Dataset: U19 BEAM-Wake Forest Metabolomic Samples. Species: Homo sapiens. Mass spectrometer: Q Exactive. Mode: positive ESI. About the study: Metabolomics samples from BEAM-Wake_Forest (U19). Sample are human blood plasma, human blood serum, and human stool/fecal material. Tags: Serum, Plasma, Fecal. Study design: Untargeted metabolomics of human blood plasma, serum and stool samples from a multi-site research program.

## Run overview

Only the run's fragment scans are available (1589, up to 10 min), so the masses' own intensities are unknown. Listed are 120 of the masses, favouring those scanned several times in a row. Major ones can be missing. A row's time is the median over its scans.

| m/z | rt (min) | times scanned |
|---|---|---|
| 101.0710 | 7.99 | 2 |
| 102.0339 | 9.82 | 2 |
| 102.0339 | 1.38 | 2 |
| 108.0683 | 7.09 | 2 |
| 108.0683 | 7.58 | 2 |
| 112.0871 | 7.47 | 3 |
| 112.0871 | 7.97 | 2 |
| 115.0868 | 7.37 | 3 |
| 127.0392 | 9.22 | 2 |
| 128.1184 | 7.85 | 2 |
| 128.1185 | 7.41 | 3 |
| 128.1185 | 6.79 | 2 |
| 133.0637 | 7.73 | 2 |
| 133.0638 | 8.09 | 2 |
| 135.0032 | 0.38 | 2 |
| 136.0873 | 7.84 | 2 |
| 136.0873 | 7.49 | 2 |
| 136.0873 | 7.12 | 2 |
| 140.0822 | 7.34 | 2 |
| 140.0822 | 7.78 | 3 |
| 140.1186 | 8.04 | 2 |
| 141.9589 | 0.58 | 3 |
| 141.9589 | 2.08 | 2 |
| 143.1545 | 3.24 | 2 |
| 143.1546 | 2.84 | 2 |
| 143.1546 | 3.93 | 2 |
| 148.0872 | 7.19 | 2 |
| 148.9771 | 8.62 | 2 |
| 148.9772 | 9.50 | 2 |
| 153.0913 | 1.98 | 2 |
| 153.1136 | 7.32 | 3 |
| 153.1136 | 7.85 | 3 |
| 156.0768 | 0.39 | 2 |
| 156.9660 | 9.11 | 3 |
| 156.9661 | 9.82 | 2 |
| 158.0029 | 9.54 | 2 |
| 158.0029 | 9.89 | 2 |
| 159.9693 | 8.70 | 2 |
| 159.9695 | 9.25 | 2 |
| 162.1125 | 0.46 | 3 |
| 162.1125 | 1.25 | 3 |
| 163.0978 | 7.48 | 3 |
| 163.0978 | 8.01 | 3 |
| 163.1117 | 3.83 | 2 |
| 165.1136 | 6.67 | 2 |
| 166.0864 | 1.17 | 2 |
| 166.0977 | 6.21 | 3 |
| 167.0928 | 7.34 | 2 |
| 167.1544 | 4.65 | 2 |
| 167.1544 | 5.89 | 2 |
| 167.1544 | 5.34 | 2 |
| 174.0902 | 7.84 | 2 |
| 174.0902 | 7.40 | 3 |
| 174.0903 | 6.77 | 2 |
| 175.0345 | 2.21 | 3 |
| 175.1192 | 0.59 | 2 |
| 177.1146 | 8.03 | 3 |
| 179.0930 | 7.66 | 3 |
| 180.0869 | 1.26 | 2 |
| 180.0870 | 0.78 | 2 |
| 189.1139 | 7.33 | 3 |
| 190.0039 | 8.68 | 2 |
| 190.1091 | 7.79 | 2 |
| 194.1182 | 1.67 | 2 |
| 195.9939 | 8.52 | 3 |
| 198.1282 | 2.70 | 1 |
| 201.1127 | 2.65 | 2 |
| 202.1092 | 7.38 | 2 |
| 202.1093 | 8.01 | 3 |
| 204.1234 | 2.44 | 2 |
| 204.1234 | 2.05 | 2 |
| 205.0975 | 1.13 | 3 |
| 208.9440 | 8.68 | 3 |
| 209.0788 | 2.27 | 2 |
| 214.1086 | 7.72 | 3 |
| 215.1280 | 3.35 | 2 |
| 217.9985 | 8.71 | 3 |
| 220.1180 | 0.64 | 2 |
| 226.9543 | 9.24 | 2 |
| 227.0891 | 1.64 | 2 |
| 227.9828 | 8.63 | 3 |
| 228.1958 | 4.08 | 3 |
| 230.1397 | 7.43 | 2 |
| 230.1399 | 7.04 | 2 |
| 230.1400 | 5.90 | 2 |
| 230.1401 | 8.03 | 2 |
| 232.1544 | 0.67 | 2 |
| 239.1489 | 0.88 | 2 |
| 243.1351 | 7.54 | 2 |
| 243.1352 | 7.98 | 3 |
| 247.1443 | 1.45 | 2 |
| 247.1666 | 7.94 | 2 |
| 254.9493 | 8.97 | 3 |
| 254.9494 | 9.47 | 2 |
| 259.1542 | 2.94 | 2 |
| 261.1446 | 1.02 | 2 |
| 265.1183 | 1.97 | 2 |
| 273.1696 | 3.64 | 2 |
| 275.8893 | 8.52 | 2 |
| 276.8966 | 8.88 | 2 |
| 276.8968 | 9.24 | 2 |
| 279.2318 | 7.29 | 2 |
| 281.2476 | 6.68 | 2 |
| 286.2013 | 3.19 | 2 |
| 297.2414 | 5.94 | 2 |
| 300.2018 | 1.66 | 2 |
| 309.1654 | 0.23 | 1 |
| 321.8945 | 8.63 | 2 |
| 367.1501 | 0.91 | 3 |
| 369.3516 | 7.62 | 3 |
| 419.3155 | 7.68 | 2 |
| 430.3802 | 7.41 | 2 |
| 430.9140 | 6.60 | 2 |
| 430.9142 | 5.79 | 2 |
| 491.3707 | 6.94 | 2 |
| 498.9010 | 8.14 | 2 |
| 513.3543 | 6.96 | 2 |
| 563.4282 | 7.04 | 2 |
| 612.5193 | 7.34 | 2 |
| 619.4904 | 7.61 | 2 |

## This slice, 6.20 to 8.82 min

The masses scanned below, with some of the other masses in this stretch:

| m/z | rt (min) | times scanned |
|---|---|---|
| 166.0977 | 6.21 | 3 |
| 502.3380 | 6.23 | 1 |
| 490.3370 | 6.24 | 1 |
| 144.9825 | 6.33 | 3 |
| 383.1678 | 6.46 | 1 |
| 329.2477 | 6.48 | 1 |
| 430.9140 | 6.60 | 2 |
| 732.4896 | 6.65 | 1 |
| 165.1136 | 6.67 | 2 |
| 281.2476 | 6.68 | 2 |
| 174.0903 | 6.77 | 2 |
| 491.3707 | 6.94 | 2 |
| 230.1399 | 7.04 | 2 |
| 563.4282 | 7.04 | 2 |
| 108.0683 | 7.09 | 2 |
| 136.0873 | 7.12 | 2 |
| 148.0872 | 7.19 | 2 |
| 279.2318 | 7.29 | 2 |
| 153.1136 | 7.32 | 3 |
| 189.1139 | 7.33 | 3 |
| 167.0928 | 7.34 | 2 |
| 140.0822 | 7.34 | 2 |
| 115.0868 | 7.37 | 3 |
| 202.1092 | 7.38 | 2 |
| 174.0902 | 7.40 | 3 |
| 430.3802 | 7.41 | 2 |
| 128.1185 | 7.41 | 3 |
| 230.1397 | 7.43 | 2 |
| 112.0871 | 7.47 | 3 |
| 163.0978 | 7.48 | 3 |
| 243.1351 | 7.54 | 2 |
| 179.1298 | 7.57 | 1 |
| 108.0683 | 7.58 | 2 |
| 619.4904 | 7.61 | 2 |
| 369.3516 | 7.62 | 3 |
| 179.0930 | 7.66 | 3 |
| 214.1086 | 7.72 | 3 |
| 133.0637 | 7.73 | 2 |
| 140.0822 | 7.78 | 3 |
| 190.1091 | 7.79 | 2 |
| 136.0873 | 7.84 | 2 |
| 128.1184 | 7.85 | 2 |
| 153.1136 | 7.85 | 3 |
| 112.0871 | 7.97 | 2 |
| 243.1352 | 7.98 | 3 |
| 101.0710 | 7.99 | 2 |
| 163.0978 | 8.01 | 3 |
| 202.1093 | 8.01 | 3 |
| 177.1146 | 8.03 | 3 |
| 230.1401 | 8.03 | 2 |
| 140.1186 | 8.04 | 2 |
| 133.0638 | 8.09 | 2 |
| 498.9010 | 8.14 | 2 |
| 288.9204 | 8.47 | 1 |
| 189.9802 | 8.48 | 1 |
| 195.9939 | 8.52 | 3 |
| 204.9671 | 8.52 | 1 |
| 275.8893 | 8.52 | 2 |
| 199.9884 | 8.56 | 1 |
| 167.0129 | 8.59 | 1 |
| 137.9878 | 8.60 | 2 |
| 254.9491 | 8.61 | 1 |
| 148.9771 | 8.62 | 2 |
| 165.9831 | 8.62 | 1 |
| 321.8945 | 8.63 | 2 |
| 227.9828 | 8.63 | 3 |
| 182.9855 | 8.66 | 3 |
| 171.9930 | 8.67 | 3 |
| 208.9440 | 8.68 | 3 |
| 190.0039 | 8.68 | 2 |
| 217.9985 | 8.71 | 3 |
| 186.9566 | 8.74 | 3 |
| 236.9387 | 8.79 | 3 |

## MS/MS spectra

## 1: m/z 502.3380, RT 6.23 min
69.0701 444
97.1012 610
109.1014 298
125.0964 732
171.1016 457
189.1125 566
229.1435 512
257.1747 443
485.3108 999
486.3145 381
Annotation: Likely formula C26H44O8 ([M+NH4]+, ion C26H48NO8+).

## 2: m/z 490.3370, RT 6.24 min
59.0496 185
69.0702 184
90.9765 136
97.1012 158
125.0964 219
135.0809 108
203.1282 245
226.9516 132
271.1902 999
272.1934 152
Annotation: Likely formula C25H44O8 ([M+NH4]+, ion C25H48NO8+). Class: Fatty Acyls.
Possible structures for C25H44O8 [M+NH4]+ (probability):
  COC(=O)CCCCCCCC(=O)OCC(C)(C)COC(=O)CCCCCCCC(=O)OC (in silico): 17%
  not listed: 83%

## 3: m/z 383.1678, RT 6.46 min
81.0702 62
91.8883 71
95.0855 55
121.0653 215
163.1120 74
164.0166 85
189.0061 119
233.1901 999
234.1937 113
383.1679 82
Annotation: Best ion formula, uncertain: C17H28NaO8+. This spectrum alone may not be enough to confirm it.

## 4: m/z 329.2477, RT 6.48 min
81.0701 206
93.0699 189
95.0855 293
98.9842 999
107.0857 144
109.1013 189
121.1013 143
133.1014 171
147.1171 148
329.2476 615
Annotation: Ion formula C22H33O2+; adduct and structure open. Class: Fatty Acyls.

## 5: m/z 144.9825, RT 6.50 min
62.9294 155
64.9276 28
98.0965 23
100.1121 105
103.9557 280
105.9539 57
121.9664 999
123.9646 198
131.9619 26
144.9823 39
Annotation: Reads as inorganic or metal-containing ion.

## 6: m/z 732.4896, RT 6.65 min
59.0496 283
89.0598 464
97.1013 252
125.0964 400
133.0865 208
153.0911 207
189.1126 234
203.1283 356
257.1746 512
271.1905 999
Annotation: Likely formula C38H66O12 ([M+NH4]+, ion C38H70NO12+). Class: Carboxylic acids and derivatives.

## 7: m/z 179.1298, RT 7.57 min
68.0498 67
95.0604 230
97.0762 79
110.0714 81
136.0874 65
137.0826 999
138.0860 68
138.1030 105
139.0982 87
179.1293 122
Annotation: Precursor loses C3H6 to 137.0826. Likely formula C9H14N4 ([M+H]+, ion C9H15N4+).

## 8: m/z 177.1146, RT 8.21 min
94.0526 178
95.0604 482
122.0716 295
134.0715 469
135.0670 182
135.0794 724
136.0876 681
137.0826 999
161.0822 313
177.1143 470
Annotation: Ion formula C9H13N4+; adduct and structure open.

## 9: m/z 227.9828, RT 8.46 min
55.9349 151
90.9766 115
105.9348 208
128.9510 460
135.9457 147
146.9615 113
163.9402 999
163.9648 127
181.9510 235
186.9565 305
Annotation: Reads as inorganic or metal-containing ion.

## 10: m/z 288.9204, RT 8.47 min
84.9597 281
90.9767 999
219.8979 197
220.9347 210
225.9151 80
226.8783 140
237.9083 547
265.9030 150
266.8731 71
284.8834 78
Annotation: Reads as inorganic or metal-containing ion.

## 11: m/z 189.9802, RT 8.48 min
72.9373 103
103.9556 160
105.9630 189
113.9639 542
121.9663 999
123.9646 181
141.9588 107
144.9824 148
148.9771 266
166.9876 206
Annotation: Reads as inorganic or metal-containing ion.

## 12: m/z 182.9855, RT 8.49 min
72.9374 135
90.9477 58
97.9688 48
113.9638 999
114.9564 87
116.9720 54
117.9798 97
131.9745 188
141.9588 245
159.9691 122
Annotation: Reads as inorganic or metal-containing ion.

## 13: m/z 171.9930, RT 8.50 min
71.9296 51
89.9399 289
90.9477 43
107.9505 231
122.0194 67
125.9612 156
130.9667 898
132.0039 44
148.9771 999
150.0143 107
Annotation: Reads as inorganic or metal-containing ion.

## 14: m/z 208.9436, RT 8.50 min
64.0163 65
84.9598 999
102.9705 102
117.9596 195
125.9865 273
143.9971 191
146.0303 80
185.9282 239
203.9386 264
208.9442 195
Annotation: Reads as inorganic or metal-containing ion.

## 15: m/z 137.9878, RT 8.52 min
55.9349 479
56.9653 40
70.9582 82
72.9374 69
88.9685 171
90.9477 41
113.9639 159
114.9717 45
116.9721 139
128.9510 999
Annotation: Reads as inorganic or metal-containing ion.

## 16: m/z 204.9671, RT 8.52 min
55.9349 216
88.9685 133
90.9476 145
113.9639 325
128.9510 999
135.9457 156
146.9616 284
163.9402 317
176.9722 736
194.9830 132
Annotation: Reads as inorganic or metal-containing ion.

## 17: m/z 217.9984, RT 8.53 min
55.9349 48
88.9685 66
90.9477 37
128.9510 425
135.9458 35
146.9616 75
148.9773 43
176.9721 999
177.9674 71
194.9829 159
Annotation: Reads as inorganic or metal-containing ion.

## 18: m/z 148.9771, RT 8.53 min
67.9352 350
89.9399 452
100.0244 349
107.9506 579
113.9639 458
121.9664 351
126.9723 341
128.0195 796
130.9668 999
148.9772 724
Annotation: Reads as inorganic or metal-containing ion.

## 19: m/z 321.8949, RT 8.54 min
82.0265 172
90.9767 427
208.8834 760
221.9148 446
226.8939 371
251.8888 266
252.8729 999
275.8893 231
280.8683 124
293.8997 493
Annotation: Reads as inorganic or metal-containing ion.

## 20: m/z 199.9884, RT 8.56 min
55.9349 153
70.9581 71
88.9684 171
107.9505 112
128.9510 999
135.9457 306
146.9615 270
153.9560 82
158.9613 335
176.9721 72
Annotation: Reads as inorganic or metal-containing ion.

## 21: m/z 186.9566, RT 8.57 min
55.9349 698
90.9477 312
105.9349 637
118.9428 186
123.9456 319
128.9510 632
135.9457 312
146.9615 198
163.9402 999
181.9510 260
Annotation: Reads as inorganic or metal-containing ion.

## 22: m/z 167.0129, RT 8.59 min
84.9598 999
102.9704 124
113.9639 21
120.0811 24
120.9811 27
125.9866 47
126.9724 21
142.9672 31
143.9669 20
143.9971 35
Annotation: Likely calcium adduct ion: CaC5H7N2O2+.

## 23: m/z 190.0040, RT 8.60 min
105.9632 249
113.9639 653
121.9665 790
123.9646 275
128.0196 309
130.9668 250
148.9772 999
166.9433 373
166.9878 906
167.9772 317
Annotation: Reads as inorganic or metal-containing ion.

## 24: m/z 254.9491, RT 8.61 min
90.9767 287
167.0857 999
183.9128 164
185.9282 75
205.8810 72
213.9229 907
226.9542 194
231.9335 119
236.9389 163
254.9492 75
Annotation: Likely iron adduct ion: FeC4H9NO6S+.

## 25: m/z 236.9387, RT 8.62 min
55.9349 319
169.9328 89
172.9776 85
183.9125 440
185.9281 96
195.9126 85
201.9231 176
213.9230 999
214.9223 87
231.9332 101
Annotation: Reads as inorganic or metal-containing ion.

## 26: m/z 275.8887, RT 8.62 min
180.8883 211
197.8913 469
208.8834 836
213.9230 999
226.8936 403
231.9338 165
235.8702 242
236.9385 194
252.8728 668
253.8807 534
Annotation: Reads as inorganic or metal-containing ion.

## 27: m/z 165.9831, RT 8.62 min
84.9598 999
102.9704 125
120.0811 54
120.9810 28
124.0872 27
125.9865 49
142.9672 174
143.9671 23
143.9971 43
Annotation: Reads as inorganic or metal-containing ion.

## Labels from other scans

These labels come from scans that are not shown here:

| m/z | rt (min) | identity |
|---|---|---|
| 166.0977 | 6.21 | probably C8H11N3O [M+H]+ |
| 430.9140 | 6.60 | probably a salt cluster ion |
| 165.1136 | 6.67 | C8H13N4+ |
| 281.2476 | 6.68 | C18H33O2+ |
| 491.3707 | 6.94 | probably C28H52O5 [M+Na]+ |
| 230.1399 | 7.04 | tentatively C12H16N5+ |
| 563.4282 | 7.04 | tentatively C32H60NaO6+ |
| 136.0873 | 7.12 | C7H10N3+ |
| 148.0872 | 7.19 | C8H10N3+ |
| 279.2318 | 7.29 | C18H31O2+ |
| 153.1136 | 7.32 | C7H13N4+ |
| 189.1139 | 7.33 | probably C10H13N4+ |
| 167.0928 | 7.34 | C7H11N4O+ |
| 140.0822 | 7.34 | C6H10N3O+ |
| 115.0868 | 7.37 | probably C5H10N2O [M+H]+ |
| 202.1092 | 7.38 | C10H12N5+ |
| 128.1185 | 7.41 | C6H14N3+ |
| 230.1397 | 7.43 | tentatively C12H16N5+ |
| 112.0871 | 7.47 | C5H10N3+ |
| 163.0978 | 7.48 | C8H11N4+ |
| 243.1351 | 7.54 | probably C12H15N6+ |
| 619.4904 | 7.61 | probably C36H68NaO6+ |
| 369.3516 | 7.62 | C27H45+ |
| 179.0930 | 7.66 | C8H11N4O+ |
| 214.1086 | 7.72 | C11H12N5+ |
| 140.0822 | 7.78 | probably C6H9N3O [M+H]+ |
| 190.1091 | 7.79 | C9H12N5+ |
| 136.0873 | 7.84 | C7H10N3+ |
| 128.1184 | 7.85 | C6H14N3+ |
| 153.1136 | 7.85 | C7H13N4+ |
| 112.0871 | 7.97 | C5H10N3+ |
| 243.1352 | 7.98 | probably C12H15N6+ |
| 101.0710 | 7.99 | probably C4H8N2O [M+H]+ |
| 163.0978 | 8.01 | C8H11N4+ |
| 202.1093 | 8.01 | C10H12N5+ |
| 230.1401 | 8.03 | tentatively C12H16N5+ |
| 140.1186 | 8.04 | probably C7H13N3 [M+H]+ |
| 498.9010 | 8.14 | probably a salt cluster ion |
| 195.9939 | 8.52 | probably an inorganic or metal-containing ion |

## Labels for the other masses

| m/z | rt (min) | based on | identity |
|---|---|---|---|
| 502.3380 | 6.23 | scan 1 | probably C26H44O8 [M+NH4]+ |
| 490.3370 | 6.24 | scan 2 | probably C25H44O8 [M+NH4]+ |
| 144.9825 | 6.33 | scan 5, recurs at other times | probably an inorganic or metal-containing ion (perhaps background, or a peak's tail) |
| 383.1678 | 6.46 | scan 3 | tentatively C17H28NaO8+ |
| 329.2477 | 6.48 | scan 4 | C22H33O2+ |
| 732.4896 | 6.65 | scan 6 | probably C38H66O12 [M+NH4]+ |
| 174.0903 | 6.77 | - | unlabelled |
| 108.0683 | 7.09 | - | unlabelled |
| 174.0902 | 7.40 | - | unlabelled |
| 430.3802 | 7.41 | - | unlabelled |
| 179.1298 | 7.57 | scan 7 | probably C9H14N4 [M+H]+ |
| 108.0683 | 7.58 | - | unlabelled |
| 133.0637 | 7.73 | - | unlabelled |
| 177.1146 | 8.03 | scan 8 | C9H13N4+ |
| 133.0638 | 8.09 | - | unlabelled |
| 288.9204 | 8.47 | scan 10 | probably an inorganic or metal-containing ion |
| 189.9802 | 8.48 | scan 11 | probably an inorganic or metal-containing ion |
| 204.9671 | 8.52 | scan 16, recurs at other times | probably an inorganic or metal-containing ion (perhaps background, or a peak's tail) |
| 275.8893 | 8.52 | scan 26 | probably an inorganic or metal-containing ion |
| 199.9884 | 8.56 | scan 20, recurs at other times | probably an inorganic or metal-containing ion (perhaps background, or a peak's tail) |
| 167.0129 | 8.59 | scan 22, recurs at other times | probably a calcium adduct ion (perhaps background, or a peak's tail) |
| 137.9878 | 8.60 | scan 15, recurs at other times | probably an inorganic or metal-containing ion (perhaps background, or a peak's tail) |
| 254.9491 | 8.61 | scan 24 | probably an iron adduct ion |
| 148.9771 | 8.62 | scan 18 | probably an inorganic or metal-containing ion |
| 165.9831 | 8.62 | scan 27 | probably an inorganic or metal-containing ion |
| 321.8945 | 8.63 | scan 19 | probably an inorganic or metal-containing ion |
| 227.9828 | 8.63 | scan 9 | probably an inorganic or metal-containing ion |
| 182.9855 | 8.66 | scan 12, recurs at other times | probably an inorganic or metal-containing ion (perhaps background, or a peak's tail) |
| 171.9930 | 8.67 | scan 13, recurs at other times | probably an inorganic or metal-containing ion (perhaps background, or a peak's tail) |
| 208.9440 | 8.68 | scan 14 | probably an inorganic or metal-containing ion |
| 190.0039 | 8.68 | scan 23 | probably an inorganic or metal-containing ion |
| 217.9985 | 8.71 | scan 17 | probably an inorganic or metal-containing ion |
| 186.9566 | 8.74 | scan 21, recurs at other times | probably an inorganic or metal-containing ion (perhaps background, or a peak's tail) |
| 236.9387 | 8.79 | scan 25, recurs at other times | probably an inorganic or metal-containing ion (perhaps background, or a peak's tail) |